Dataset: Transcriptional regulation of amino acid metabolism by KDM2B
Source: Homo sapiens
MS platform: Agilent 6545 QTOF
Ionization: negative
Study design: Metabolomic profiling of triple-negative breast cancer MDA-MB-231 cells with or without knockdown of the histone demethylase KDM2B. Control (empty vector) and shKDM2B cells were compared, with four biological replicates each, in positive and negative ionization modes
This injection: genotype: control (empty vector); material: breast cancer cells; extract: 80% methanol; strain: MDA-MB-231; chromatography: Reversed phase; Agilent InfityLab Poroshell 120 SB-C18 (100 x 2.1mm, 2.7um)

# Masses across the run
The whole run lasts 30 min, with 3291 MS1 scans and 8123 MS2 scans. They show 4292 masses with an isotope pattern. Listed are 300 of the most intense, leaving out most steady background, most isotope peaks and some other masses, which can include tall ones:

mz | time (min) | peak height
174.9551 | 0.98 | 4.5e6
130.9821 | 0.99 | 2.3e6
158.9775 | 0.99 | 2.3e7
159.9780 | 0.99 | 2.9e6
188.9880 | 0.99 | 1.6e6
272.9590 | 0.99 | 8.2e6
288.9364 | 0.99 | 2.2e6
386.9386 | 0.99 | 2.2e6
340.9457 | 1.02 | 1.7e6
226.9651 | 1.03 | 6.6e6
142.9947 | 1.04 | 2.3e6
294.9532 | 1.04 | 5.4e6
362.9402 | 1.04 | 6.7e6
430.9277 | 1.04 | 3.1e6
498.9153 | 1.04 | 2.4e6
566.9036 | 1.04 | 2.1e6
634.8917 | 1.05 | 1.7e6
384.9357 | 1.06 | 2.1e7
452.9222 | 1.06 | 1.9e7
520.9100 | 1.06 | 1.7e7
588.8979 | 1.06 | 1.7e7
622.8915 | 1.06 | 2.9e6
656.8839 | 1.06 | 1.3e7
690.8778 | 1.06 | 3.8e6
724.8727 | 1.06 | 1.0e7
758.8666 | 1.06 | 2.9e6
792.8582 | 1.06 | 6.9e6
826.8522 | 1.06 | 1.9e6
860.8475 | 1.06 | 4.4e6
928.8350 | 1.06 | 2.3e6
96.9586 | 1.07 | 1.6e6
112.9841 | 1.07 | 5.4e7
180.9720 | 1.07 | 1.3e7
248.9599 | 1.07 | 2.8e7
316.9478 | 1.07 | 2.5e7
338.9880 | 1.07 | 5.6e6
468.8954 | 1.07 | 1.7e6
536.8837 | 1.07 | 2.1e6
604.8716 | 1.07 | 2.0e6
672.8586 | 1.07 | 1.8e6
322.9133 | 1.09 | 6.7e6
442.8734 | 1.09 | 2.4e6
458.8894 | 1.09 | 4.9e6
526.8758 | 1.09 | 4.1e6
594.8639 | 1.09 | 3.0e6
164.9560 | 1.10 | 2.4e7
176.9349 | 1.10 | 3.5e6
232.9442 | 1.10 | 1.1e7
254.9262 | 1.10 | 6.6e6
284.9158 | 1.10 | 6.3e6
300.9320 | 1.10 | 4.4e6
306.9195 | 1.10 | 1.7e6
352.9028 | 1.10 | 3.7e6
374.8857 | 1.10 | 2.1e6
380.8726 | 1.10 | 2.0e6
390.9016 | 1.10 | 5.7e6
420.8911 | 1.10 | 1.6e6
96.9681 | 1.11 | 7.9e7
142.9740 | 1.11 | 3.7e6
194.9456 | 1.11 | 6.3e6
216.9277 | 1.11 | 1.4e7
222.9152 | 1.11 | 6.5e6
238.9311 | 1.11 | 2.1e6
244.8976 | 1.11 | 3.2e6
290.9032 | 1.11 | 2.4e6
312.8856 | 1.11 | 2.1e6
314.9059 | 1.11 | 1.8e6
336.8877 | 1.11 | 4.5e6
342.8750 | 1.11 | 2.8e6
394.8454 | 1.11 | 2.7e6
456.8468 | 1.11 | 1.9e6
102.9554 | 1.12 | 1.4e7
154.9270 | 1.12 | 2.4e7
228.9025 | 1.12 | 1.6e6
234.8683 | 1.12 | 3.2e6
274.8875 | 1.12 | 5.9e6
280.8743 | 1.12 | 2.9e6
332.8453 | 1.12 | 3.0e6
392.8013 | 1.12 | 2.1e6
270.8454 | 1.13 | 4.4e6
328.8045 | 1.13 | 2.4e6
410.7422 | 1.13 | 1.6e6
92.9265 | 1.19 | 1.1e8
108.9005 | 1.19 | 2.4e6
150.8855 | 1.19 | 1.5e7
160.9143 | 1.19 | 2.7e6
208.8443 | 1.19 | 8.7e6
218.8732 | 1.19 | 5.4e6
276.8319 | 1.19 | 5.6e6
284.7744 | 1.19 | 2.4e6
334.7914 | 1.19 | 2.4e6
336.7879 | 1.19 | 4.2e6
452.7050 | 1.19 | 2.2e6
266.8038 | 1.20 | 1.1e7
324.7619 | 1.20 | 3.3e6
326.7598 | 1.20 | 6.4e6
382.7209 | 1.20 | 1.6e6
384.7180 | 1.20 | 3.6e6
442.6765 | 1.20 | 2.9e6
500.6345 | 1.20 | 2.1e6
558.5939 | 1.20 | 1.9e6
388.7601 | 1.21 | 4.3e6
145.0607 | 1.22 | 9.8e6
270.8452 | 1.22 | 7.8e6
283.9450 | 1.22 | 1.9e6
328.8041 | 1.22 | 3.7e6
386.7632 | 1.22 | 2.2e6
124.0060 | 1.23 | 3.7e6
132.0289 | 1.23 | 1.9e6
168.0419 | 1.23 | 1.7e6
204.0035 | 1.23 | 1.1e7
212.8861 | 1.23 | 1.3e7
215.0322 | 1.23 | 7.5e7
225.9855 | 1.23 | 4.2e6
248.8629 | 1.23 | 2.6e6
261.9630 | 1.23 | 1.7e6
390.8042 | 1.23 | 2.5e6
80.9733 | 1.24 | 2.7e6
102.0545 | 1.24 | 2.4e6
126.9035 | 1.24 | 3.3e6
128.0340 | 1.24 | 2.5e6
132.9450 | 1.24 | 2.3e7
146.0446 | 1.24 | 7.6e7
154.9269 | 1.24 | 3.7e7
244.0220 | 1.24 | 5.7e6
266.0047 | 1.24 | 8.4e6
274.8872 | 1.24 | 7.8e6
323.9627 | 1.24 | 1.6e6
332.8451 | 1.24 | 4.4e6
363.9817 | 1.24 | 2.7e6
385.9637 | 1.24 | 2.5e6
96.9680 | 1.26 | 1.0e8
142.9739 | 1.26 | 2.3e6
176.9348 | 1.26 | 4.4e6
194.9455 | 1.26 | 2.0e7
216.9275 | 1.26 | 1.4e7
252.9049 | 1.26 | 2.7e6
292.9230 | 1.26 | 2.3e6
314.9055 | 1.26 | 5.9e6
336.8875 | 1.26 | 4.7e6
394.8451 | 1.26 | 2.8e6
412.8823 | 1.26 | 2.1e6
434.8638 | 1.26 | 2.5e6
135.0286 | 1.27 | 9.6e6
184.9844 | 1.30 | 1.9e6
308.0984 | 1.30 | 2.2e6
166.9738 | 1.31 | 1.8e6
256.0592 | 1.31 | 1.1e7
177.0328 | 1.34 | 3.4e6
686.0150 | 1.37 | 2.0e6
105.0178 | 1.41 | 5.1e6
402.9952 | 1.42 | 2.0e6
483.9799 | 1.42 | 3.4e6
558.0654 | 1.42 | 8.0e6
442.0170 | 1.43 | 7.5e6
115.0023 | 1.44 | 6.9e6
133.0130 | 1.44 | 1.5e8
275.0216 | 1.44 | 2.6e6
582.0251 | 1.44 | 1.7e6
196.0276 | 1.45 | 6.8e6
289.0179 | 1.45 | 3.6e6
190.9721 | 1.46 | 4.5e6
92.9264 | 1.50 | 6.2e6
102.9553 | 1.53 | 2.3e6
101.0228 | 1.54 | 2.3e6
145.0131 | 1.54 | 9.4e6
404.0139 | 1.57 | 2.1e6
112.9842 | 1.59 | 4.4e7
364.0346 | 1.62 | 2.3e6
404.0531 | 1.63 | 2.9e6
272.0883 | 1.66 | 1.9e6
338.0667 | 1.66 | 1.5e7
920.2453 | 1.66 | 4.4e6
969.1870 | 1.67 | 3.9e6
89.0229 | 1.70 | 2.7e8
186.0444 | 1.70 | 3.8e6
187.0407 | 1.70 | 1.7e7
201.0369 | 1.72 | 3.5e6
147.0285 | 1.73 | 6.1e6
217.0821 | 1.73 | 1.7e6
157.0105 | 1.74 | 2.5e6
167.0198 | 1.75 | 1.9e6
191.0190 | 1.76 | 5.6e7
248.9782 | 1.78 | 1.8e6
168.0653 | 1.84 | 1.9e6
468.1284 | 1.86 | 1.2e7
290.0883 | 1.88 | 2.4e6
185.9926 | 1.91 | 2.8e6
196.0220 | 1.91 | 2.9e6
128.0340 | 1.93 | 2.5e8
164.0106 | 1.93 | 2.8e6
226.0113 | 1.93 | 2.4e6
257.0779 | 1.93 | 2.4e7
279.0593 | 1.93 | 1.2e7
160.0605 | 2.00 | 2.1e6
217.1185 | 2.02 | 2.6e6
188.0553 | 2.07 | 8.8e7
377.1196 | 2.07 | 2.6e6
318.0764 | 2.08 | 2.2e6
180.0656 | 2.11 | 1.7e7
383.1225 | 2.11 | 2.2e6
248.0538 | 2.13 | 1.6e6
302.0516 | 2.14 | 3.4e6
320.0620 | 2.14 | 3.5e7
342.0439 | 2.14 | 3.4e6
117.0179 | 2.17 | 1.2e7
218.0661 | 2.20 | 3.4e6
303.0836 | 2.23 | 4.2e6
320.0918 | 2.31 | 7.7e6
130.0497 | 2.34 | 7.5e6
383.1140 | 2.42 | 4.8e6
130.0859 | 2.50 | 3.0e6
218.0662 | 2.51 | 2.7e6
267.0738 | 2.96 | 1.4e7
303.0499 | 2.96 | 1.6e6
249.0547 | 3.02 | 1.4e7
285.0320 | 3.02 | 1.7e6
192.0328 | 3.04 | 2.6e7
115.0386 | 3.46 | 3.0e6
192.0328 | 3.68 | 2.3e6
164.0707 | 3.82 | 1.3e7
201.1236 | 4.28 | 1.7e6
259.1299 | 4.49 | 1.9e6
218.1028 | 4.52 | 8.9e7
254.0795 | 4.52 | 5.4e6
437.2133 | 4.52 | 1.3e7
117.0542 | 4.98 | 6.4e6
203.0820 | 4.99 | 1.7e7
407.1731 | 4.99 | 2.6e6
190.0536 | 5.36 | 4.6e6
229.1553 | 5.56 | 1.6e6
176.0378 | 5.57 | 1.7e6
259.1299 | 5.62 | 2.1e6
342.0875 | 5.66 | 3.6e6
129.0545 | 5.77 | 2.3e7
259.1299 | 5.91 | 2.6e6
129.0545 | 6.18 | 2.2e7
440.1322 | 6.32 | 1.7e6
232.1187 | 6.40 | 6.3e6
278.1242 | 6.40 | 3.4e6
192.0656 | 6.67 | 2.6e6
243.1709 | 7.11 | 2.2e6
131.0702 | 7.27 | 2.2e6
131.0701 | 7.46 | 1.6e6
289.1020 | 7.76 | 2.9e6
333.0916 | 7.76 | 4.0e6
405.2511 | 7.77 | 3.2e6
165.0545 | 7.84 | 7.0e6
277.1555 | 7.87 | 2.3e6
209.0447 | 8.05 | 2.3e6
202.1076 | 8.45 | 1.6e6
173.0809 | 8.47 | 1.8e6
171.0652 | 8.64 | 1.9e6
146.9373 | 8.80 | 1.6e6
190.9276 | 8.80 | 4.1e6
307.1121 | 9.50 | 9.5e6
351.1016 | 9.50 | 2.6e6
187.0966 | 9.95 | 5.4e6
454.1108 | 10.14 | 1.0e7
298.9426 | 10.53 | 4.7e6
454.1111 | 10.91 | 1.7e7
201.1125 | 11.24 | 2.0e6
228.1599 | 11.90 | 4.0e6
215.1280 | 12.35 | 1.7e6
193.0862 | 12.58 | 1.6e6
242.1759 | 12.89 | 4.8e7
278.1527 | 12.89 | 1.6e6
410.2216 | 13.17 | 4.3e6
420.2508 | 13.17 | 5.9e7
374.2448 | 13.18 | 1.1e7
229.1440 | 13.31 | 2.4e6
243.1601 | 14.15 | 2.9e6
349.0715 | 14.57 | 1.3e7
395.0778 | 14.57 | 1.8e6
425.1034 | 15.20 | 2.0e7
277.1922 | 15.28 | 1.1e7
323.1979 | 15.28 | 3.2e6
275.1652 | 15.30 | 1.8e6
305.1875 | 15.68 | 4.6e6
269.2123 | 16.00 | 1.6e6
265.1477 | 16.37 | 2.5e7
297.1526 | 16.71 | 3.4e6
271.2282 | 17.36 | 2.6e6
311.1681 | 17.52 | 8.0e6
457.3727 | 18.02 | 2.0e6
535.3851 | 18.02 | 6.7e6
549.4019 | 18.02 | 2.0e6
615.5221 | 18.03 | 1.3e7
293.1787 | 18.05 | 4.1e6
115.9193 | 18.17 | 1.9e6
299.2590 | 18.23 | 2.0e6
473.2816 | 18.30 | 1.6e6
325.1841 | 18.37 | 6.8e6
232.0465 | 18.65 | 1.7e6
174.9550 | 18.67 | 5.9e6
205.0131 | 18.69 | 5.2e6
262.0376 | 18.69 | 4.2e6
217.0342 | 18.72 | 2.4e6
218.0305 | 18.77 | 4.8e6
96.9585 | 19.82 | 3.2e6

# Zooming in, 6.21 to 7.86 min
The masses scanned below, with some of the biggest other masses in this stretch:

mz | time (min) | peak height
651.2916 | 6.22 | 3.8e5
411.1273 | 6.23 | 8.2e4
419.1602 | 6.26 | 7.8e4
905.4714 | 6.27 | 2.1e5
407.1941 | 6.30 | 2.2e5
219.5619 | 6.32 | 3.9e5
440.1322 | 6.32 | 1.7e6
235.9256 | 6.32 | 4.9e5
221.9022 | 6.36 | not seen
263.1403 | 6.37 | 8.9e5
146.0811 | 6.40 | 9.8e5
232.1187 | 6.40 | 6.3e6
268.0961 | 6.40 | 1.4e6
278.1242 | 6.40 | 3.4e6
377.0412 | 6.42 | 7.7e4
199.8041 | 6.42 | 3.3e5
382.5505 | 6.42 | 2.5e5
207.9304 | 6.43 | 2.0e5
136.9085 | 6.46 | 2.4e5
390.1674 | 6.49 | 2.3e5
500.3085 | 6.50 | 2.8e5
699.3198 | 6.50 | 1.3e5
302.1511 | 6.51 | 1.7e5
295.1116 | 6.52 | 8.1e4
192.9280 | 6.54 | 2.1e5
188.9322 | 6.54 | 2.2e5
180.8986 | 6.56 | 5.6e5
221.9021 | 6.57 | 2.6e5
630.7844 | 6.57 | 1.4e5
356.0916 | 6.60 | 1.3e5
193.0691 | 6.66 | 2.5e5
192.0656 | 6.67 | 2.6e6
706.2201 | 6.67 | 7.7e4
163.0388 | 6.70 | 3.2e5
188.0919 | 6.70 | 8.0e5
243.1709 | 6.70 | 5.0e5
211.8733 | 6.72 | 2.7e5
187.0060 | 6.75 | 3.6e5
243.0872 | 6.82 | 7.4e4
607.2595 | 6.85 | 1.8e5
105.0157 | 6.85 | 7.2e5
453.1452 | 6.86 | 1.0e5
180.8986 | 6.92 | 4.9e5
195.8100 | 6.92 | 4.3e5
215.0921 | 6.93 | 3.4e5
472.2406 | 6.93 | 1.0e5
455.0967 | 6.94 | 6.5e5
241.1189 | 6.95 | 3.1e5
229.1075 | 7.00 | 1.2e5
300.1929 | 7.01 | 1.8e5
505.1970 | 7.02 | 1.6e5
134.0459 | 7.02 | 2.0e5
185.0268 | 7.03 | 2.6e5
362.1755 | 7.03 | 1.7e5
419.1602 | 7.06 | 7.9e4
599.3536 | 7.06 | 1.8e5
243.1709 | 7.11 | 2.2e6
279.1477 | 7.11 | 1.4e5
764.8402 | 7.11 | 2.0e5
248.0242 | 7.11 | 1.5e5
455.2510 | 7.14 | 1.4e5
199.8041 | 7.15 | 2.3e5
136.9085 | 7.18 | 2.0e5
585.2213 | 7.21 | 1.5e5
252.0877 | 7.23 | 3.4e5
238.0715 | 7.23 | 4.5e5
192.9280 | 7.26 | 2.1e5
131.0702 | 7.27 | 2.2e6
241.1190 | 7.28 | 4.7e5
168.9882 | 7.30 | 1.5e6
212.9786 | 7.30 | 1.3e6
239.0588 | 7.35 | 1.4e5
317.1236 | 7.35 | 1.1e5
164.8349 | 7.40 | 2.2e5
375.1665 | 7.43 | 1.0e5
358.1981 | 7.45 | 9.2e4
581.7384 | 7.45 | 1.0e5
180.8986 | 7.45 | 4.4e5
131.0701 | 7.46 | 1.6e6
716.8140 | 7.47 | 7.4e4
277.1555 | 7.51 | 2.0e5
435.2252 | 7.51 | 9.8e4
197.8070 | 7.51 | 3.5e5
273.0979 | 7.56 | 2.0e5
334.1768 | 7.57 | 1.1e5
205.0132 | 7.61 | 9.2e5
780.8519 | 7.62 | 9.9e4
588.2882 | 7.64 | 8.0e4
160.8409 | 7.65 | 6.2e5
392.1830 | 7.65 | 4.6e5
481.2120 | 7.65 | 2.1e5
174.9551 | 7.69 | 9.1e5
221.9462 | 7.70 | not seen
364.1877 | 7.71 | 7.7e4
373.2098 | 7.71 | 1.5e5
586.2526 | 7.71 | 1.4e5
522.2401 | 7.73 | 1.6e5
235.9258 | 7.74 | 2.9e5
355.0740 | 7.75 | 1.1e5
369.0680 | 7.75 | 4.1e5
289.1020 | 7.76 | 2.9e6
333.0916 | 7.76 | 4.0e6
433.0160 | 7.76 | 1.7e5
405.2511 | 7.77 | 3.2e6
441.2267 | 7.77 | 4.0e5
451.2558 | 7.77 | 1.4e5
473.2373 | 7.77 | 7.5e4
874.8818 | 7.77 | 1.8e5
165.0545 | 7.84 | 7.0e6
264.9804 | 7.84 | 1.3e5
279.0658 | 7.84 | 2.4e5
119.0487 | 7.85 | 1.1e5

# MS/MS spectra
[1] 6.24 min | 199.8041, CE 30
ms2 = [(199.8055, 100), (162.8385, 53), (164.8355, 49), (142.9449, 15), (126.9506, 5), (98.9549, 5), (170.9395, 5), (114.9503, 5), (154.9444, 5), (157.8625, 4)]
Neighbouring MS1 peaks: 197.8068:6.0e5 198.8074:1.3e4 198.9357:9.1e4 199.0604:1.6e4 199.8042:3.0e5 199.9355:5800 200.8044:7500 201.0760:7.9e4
Reads as inorganic or metal-containing ion.

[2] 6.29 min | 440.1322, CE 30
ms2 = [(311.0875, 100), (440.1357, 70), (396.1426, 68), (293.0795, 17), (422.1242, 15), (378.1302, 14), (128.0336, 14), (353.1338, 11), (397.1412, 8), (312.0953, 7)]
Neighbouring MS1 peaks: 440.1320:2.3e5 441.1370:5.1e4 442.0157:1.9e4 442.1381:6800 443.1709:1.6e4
C19H19N7O6, seen as [M-H]-. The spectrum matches folic acid, Nc1nc(=O)c2nc(CNc3ccc(C(=O)NC(CCC(=O)O)C(=O)O)cc3)cnc2[nH]1 (MSI level 2).
Assigned peaks:
- m/z 128.0336 C5H6NO3-
- m/z 311.0875 C14H11N6O3- loss of C5H7NO3
- m/z 353.1338 C17H17N6O3- loss of C2HNO3
- m/z 378.1302 C18H16N7O3- loss of CH2O3

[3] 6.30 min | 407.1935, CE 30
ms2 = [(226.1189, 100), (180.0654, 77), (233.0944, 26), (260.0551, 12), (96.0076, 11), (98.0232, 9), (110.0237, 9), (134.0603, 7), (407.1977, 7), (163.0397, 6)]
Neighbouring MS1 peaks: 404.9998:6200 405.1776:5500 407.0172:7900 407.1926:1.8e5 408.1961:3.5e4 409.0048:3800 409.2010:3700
The ion is C19H27N4O6-.
Assigned peaks:
- m/z 96.0076 C4H2NO2-
- m/z 98.0232 C4H4NO2-
- m/z 110.0237 C5H4NO2-
- m/z 134.0603 C8H8NO-
- m/z 163.0397 C9H7O3-
- m/z 180.0654 C9H10NO3-
- m/z 233.0944 C17H13O-
- m/z 260.0551 C13H10NO5- loss of C6H17N3O

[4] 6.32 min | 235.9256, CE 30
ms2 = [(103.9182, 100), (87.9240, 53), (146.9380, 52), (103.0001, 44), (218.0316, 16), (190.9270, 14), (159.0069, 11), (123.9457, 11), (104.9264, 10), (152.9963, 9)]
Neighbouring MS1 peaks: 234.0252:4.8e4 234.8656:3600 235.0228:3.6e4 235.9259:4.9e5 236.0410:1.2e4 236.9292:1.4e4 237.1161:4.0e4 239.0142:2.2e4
Reads as inorganic or metal-containing ion.

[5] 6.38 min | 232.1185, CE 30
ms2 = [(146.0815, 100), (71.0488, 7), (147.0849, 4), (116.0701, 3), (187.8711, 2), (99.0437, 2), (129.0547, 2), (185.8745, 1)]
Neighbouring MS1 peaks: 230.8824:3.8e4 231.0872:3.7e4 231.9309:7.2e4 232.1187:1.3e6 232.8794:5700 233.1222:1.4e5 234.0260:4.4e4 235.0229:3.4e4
Likely formula C10H19NO5 ([M-H]-, ion C10H18NO5-).
Assigned peaks:
- m/z 71.0488 C4H7O- loss of C6H11NO4
- m/z 146.0815 C6H12NO3- loss of C4H6O2
Chance of each structure for C10H19NO5 [M-H]-:
- Methyl pantothenate, COC(=O)CCNC(=O)C(O)C(C)(C)CO, p=45%
- CC(CNC(=O)C(O)C(C)(C)CO)C(=O)O, p=5%
- Hopantenic acid, CC(C)(CO)C(O)C(=O)NCCCC(=O)O, p=4%
- other, p=46%

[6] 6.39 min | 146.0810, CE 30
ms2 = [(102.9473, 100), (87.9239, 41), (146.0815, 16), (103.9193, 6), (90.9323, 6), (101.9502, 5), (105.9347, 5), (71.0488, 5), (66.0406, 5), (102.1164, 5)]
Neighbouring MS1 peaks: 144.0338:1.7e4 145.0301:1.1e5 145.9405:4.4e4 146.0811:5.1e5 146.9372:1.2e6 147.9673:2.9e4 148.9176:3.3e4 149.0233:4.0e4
Comes out with scan 5, whose fragments include this mass, so it may be a piece formed before the scan. Going by this scan only: Ion formula probably C6H12NO3-. Some main peaks are unassigned, so the spectrum may be mixed.

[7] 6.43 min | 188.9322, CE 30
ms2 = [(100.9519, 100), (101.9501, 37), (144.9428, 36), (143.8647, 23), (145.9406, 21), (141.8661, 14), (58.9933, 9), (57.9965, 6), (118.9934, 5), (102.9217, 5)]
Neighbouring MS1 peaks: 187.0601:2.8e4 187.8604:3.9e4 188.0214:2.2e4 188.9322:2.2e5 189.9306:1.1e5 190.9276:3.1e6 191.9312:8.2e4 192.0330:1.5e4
Reads as inorganic or metal-containing ion.

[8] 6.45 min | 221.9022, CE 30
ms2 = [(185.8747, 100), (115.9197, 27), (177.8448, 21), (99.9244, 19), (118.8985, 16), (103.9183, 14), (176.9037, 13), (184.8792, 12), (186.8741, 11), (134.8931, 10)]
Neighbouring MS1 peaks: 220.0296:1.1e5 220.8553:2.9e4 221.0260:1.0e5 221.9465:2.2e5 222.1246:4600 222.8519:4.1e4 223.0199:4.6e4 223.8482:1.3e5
Reads as inorganic or metal-containing ion.

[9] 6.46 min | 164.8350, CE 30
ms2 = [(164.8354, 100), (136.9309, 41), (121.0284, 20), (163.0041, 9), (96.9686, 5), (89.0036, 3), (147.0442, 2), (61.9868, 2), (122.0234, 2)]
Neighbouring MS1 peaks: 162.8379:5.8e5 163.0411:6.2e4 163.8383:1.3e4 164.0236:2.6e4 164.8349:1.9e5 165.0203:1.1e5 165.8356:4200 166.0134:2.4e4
Reads as inorganic or metal-containing ion.

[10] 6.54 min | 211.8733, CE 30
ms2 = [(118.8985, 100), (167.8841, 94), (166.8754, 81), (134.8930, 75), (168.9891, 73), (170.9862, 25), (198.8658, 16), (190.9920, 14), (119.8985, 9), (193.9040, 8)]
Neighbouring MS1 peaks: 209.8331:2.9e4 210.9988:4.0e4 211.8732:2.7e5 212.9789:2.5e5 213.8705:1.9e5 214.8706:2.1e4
Reads as inorganic or metal-containing ion.

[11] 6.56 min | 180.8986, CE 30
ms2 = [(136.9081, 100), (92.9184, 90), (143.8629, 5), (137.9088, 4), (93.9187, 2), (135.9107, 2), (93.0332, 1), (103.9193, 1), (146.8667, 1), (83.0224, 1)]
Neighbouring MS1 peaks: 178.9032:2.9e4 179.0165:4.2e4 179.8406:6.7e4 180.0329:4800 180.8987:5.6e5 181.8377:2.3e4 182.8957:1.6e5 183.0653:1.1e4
Reads as inorganic or metal-containing ion.

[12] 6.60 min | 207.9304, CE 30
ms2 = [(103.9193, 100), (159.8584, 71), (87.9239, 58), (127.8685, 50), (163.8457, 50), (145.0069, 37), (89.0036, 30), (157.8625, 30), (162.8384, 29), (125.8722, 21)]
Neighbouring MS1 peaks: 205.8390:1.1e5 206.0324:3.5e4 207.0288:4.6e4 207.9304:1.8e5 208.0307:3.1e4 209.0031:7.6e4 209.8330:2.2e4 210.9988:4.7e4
Reads as inorganic or metal-containing ion.

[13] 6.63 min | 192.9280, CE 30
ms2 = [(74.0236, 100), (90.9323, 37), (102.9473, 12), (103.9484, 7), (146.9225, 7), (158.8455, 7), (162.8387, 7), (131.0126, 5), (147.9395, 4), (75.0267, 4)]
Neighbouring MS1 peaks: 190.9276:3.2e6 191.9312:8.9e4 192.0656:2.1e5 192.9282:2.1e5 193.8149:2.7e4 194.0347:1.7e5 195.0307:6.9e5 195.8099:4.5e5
Reads as inorganic or metal-containing ion. A better scan would help confirm this.

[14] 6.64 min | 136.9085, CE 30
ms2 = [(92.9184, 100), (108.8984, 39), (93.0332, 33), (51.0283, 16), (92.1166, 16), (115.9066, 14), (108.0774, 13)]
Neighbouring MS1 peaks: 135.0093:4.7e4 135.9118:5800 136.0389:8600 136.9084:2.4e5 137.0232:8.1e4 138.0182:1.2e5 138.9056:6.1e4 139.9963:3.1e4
Reads as inorganic or metal-containing ion. A better scan would help confirm this.

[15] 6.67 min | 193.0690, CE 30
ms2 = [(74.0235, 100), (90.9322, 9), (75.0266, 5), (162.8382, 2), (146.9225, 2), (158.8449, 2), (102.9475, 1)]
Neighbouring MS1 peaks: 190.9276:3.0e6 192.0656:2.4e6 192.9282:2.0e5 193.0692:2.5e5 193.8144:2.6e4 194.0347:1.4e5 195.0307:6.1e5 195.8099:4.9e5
Ion formula probably C10H10NO3-. What was isolated is the M+1 isotope of that ion.

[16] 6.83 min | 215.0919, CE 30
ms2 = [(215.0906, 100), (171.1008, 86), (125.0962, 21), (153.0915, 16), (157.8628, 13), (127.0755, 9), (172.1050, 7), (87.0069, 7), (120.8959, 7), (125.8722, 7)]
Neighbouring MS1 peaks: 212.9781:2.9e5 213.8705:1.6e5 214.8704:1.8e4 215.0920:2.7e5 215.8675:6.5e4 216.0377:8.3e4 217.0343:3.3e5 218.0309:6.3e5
Likely formula C10H16O5 ([M-H]-, ion C10H15O5-).
Assigned peaks:
- m/z 125.0962 C8H13O- loss of C2H2O4
- m/z 127.0755 C7H11O2- loss of C3H4O3
- m/z 153.0915 C9H13O2- loss of CH2O3
- m/z 171.1008 C9H15O3- loss of CO2
- m/z 215.0906 C10H15O5- precursor

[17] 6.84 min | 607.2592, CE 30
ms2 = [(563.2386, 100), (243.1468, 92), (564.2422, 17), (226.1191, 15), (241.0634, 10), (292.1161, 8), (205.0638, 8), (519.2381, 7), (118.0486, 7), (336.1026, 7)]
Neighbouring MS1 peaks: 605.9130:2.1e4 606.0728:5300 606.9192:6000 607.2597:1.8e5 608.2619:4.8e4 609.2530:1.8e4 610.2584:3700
Formula: undetermined. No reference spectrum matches.

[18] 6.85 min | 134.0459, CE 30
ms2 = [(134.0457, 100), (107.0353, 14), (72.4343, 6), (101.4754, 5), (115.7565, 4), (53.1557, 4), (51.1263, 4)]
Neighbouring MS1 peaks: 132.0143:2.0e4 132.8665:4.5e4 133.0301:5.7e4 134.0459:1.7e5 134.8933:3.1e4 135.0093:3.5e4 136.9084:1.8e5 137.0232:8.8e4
Ion formula probably C4H8NO4-. A better scan would help confirm this.

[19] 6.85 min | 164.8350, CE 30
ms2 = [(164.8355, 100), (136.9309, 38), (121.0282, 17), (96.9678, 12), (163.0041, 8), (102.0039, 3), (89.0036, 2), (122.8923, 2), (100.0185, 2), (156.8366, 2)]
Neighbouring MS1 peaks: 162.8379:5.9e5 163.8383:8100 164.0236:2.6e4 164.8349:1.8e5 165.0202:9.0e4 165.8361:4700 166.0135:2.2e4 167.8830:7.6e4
Reads as inorganic or metal-containing ion.

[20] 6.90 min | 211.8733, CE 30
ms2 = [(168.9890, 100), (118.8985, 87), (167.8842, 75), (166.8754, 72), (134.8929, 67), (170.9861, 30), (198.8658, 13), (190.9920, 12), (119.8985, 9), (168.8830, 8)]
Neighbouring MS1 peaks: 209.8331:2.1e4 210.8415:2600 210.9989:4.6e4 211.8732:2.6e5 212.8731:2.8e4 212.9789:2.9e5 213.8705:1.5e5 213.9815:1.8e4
Reads as inorganic or metal-containing ion.

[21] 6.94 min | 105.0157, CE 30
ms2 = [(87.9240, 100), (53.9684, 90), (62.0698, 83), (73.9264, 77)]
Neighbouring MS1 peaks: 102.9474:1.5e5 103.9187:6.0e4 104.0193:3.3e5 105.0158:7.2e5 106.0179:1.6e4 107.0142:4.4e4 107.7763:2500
Reads as inorganic or metal-containing ion.

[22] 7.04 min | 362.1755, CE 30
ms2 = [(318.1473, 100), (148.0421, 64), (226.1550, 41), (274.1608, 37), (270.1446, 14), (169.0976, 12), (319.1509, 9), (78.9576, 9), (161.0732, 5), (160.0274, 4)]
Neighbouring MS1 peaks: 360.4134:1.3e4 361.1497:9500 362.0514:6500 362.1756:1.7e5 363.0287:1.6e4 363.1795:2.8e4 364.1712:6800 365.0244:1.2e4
Likely formula C15H29N3O5S ([M-H]-, ion C15H28N3O5S-).
Assigned peaks:
- m/z 148.0421 C5H10NO2S-
- m/z 161.0732 C6H13N2OS-
- m/z 169.0976 C8H13N2O2- loss of C7H15NO3S
- m/z 226.1550 C11H20N3O2- loss of C4H8O3S
- m/z 270.1446 C12H20N3O4- loss of C3H8OS
- m/z 318.1473 C13H24N3O4S- loss of C2H4O
Chance of each structure for C15H29N3O5S [M-H]-:
- Ile-Thr-Met, CCC(C)C(N)C(=O)NC(C(=O)NC(CCSC)C(=O)O)C(C)O, p=7%
- Leu-Thr-Met, CSCCC(NC(=O)C(NC(=O)C(N)CC(C)C)C(C)O)C(=O)O, p=4%
- other, p=89%

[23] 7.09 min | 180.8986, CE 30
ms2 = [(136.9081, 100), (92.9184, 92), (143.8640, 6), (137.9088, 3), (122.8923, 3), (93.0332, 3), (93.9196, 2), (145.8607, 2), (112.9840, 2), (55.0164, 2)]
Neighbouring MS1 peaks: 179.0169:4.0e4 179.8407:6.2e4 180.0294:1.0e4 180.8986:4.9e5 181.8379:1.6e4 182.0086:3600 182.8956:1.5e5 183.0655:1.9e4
Reads as inorganic or metal-containing ion.

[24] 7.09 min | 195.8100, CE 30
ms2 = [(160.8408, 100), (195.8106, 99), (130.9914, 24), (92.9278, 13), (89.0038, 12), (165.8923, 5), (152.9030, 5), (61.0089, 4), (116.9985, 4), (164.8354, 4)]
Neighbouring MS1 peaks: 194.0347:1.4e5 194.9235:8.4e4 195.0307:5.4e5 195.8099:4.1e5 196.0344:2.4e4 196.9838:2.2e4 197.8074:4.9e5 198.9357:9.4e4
Reads as inorganic or metal-containing ion. A better scan would help confirm this. The spectrum may be mixed.

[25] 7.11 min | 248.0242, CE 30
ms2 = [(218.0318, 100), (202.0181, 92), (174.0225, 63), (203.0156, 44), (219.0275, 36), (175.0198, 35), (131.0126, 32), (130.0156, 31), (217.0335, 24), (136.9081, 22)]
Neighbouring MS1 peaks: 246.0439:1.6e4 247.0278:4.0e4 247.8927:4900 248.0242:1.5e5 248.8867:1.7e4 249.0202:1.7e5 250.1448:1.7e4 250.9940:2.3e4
Precursor loses CH2O2 to 202.0181, C2H2O3 to 174.0225. Formula: undetermined. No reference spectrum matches.

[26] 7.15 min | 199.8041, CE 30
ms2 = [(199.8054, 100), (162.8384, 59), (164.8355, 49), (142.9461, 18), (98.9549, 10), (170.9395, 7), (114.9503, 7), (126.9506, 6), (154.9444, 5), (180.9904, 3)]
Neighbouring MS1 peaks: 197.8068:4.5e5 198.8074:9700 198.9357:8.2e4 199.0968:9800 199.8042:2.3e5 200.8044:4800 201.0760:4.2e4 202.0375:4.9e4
Reads as inorganic or metal-containing ion.

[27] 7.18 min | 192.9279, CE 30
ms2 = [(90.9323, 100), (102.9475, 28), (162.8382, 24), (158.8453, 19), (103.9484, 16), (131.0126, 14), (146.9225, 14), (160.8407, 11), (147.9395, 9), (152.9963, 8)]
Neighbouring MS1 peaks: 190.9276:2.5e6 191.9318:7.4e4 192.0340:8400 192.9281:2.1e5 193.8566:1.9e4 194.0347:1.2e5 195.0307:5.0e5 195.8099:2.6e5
Reads as inorganic or metal-containing ion.

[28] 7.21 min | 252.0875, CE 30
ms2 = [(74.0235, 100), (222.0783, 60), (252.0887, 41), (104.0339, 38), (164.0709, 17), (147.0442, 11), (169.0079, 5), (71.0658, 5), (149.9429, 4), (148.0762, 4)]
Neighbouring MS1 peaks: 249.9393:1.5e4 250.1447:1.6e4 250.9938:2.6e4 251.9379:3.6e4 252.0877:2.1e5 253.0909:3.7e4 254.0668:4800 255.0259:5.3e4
Likely formula C12H15NO5 ([M-H]-, ion C12H14NO5-). Likely class: Carboxylic acids and derivatives.
Assigned peaks:
- m/z 74.0235 C2H4NO2- loss of C10H10O3
- m/z 104.0339 C3H6NO3- loss of C9H8O2
- m/z 147.0442 C9H7O2- loss of C3H7NO3
- m/z 148.0762 C9H10NO- loss of C3H4O4
- m/z 164.0709 C9H10NO2- loss of C3H4O3
Chance of each structure for C12H15NO5 [M-H]-:
- O=C(NC(Cc1ccccc1)C(=O)O)C(O)CO (in silico), p=20%
- COc1ccc(CC(=O)NC(CO)C(=O)O)cc1, p=3%
- other, p=77%

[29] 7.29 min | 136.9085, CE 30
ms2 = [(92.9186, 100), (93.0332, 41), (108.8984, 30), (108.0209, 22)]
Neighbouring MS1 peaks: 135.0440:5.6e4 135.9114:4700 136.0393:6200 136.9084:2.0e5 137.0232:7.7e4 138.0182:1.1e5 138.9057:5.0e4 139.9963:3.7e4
Reads as inorganic or metal-containing ion.

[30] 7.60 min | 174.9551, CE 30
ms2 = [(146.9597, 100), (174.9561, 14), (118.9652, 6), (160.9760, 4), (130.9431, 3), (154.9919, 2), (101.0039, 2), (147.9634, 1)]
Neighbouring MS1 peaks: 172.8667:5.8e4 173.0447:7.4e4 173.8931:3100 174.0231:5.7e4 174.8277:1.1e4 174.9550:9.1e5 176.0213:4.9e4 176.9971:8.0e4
Reads as inorganic or metal-containing ion. A better scan would help confirm this.

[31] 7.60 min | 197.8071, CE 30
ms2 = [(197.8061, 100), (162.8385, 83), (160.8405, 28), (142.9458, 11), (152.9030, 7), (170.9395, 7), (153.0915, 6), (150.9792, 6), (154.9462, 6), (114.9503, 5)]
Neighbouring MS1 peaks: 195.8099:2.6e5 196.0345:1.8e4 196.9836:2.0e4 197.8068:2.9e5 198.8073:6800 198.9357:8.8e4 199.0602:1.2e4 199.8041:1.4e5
Reads as inorganic or metal-containing ion.

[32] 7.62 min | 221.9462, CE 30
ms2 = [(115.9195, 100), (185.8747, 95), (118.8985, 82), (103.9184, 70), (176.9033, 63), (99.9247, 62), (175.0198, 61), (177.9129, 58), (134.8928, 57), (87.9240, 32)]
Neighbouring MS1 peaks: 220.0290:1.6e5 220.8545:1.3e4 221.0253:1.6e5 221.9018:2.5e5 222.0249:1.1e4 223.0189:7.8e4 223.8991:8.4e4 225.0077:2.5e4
Reads as inorganic or metal-containing ion.

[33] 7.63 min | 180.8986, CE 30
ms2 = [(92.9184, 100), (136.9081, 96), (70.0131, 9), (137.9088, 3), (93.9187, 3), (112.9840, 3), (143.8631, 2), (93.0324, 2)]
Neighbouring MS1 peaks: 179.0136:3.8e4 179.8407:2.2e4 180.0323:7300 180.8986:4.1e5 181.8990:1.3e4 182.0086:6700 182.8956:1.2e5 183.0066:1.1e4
Reads as inorganic or metal-containing ion.

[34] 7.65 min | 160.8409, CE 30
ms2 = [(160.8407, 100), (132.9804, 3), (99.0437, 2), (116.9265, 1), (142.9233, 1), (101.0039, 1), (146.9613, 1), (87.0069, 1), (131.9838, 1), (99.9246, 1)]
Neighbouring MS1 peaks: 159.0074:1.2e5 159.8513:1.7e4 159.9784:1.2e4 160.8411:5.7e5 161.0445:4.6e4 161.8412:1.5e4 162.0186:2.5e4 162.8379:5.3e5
Reads as inorganic or metal-containing ion.

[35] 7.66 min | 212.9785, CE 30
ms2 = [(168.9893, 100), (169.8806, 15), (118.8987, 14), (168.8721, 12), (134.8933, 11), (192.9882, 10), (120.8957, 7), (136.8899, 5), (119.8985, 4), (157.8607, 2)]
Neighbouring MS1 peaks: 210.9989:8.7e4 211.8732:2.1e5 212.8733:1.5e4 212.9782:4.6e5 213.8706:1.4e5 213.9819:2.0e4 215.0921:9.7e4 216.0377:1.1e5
Reads as inorganic or metal-containing ion.

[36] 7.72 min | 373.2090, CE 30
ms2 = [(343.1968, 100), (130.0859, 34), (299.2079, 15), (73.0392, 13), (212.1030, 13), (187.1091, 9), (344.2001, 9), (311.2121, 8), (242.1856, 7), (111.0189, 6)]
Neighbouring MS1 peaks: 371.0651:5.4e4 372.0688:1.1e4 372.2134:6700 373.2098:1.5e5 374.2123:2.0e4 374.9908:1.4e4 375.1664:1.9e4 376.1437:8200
Likely formula C16H30N4O6 ([M-H]-, ion C16H29N4O6-).
Assigned peaks:
- m/z 73.0392 C2H5N2O-
- m/z 111.0189 C4H3N2O2-
- m/z 130.0859 C6H12NO2-
- m/z 212.1030 C9H14N3O3- loss of C7H15NO3
- m/z 242.1856 C12H24N3O2- loss of C4H5NO4
- m/z 343.1968 C15H27N4O5- loss of CH2O

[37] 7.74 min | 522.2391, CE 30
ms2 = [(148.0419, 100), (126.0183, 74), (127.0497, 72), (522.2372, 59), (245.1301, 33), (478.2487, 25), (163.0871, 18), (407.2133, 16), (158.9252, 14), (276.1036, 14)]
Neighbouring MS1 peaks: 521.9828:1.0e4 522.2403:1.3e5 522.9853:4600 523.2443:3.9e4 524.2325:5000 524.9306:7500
Likely formula C24H37N5O6S ([M-H]-, ion C24H36N5O6S-).
Assigned peaks:
- m/z 126.0183 C5H4NO3-
- m/z 127.0497 C5H7N2O2-
- m/z 148.0419 C5H10NO2S-
- m/z 163.0871 C9H11N2O-
- m/z 245.1301 C11H21N2O2S-
- m/z 276.1036 C15H18NO2S-
- m/z 522.2372 C24H36N5O6S- precursor
Chance of each structure for C24H37N5O6S [M-H]-:
- CSCCC(NC(=O)C(CCC(N)=O)NC(=O)C(NC(=O)C(N)Cc1ccccc1)C(C)C)C(=O)O (in silico), p=19%
- other, p=81%

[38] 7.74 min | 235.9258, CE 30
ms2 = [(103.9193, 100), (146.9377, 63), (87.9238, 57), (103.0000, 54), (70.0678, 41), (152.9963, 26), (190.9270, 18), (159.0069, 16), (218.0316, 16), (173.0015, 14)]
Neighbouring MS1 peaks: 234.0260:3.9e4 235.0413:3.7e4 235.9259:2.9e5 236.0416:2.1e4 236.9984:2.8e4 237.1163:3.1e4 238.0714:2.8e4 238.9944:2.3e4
Reads as inorganic or metal-containing ion.

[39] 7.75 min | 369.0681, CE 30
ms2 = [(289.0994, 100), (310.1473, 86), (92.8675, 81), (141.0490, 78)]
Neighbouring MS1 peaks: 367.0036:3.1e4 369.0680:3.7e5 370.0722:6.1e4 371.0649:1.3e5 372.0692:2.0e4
Ion formula probably C16H18ClN2O4S-.
Assigned peaks:
- m/z 141.0490 C6H9N2S-
- m/z 289.0994 C15H17N2O2S- loss of CHClO2

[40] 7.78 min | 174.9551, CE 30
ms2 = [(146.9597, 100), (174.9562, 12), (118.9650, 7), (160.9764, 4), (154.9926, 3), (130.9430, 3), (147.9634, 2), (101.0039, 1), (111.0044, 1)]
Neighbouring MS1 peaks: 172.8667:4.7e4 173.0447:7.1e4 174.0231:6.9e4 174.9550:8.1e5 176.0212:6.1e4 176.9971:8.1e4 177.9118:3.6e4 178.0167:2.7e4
Reads as calcium adduct ion (CaC3H3O6-). A better scan would help confirm this.

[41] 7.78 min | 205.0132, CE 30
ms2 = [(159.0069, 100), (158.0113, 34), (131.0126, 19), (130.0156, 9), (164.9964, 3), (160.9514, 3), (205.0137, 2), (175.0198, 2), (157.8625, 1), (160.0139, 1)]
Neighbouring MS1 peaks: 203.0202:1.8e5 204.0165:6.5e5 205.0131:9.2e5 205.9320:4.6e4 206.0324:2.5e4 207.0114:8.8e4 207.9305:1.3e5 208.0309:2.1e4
Precursor loses CH2O2 to 159.0069, C2H2O3 to 131.0126. Ranked ion formulas (unconfirmed): C5H6ClN4O3-, score 0.82. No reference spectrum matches.

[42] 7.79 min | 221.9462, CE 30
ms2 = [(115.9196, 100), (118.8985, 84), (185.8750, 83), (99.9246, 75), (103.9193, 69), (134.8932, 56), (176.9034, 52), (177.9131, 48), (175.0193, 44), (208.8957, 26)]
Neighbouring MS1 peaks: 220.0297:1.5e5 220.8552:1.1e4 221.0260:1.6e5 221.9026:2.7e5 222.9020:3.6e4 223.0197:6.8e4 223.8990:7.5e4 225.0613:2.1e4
Reads as inorganic or metal-containing ion.

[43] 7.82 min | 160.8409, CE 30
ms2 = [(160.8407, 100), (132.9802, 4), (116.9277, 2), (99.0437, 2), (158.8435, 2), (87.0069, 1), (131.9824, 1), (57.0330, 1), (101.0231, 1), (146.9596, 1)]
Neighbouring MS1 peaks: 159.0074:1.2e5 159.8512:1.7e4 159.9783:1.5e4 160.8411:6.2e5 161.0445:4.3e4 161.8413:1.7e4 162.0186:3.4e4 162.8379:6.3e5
Reads as inorganic or metal-containing ion. A better scan would help confirm this.

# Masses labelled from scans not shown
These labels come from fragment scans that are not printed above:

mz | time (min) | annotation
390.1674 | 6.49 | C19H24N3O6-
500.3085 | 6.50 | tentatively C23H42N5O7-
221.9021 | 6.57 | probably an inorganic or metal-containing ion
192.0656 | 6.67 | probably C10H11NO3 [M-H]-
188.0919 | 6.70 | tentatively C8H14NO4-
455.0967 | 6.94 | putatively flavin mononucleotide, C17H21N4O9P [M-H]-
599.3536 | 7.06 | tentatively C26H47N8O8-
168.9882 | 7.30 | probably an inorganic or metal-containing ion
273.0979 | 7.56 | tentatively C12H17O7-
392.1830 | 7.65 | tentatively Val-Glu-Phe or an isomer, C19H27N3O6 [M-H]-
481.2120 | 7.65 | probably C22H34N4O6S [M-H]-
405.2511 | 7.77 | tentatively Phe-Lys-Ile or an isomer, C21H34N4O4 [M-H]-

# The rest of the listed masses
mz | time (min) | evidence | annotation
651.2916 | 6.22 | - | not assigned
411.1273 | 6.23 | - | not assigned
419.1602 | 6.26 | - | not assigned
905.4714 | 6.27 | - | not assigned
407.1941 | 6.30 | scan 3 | C19H27N4O6-
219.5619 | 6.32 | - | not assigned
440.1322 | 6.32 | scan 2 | putatively folic acid, C19H19N7O6 [M-H]-
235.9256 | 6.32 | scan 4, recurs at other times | probably an inorganic or metal-containing ion (perhaps background, or a peak's tail)
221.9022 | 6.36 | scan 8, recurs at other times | probably an inorganic or metal-containing ion (not in the survey scan, so doubtful) (perhaps background, or a peak's tail)
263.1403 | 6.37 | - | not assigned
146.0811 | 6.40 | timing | probably an in-source fragment of the molecule that gives 232.1187 (C10H19NO5)
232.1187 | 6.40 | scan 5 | probably C10H19NO5 [M-H]-
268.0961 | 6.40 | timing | probably [M+Cl]- of the molecule that gives 232.1187 (C10H19NO5)
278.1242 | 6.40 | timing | probably [M+HCOO]- of the molecule that gives 232.1187 (C10H19NO5)
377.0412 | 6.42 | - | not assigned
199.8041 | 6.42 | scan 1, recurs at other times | probably an inorganic or metal-containing ion (perhaps background, or a peak's tail)
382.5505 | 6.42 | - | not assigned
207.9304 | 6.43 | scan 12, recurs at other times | probably an inorganic or metal-containing ion (perhaps background, or a peak's tail)
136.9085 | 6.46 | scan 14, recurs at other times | probably an inorganic or metal-containing ion (perhaps background, or a peak's tail)
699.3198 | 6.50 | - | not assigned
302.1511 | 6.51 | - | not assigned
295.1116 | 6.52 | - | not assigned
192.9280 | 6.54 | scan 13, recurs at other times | probably an inorganic or metal-containing ion (perhaps background, or a peak's tail)
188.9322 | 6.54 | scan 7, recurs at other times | probably an inorganic or metal-containing ion (perhaps background, or a peak's tail)
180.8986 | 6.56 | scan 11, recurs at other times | probably an inorganic or metal-containing ion (perhaps background, or a peak's tail)
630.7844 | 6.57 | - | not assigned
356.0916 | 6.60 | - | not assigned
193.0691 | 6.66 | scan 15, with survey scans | probably an isotope peak of 192.0656
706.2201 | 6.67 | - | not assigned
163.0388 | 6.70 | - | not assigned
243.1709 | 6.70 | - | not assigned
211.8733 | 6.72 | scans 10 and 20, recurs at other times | probably an inorganic or metal-containing ion (perhaps background, or a peak's tail)
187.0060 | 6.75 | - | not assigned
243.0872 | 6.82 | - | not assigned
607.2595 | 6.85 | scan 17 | not assigned
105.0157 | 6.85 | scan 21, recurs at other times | probably an inorganic or metal-containing ion (perhaps background, or a peak's tail)
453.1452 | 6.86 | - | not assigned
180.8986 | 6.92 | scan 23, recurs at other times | probably an inorganic or metal-containing ion (perhaps background, or a peak's tail)
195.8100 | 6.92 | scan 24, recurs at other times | probably an inorganic or metal-containing ion (perhaps background, or a peak's tail)
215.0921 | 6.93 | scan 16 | probably C10H16O5 [M-H]-
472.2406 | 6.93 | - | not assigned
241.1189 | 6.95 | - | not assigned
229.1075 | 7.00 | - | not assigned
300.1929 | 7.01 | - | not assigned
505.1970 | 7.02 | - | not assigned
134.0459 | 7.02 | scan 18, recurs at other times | tentatively C4H8NO4- (perhaps background, or a peak's tail)
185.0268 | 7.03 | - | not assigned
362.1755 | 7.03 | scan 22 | probably C15H29N3O5S [M-H]-
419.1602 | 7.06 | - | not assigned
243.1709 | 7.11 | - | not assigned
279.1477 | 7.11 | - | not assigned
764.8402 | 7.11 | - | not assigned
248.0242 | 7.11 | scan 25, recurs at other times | not assigned (perhaps background, or a peak's tail)
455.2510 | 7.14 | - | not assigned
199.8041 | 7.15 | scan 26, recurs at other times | probably an inorganic or metal-containing ion (perhaps background, or a peak's tail)
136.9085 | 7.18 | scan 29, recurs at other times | probably an inorganic or metal-containing ion (perhaps background, or a peak's tail)
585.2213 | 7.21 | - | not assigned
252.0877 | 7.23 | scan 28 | probably C12H15NO5 [M-H]-
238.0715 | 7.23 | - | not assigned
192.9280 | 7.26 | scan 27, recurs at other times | probably an inorganic or metal-containing ion (perhaps background, or a peak's tail)
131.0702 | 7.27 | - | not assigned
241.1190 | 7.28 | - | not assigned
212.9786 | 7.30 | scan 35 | probably an inorganic or metal-containing ion
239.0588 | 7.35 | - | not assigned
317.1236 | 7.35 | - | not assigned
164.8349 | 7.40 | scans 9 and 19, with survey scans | probably an isotope peak of 162.8379
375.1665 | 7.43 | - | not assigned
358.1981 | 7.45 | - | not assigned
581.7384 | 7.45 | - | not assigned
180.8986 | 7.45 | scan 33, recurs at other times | probably an inorganic or metal-containing ion (perhaps background, or a peak's tail)
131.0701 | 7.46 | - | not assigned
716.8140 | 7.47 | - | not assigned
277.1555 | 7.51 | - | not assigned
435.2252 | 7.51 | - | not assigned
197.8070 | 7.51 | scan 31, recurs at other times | probably an inorganic or metal-containing ion (perhaps background, or a peak's tail)
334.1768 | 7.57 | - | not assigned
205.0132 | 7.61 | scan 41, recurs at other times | not assigned (perhaps background, or a peak's tail)
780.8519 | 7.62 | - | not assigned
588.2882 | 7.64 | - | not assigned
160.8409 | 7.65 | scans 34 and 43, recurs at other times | probably an inorganic or metal-containing ion (perhaps background, or a peak's tail)
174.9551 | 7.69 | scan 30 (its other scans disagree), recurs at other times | probably an inorganic or metal-containing ion (perhaps background, or a peak's tail)
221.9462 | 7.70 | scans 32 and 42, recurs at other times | probably an inorganic or metal-containing ion (not in the survey scan, so doubtful) (perhaps background, or a peak's tail)
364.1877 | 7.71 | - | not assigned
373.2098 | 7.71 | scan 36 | probably C16H30N4O6 [M-H]-
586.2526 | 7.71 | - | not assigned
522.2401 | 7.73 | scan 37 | probably C24H37N5O6S [M-H]-
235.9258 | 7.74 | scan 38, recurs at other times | probably an inorganic or metal-containing ion (perhaps background, or a peak's tail)
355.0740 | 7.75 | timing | probably [M+Na-2H]- of the molecule that gives 369.0680 (tentatively C16H18N2O4S)
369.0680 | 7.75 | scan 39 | tentatively C16H18ClN2O4S-, which with 333.0916 and 355.0740 fits [M+Cl]- of C16H18N2O4S
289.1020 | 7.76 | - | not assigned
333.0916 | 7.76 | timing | probably [M-H]- of the molecule that gives 369.0680 (tentatively C16H18N2O4S)
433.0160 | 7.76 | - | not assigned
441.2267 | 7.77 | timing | probably [M+Cl]- of the molecule that gives 405.2511 (tentatively Phe-Lys-Ile or an isomer)
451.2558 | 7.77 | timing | probably [M+HCOO]- of the molecule that gives 405.2511 (tentatively Phe-Lys-Ile or an isomer)
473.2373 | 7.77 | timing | probably [M-H+HCOONa]- of the molecule that gives 405.2511 (tentatively Phe-Lys-Ile or an isomer)
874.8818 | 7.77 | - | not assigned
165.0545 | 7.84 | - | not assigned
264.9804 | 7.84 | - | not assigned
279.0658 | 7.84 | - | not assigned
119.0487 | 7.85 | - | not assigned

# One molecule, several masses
- At 6.40 min, 4 masses probably come from one molecule, C10H19NO5: 232.1187 [M-H]-, 278.1242 [M+HCOO]-, 268.0961 [M+Cl]- and 146.0811 fragment.
- At 7.75 min, 3 masses probably come from one molecule, C16H18N2O4S: 369.0680 [M+Cl]-, 333.0916 [M-H]- and 355.0740 [M+Na-2H]-.
- At 7.77 min, 4 masses probably come from one molecule, tentatively Phe-Lys-Ile or an isomer (C21H34N4O4): 405.2511 [M-H]-, 451.2558 [M+HCOO]-, 441.2267 [M+Cl]- and 473.2373 [M-H+HCOONa]-.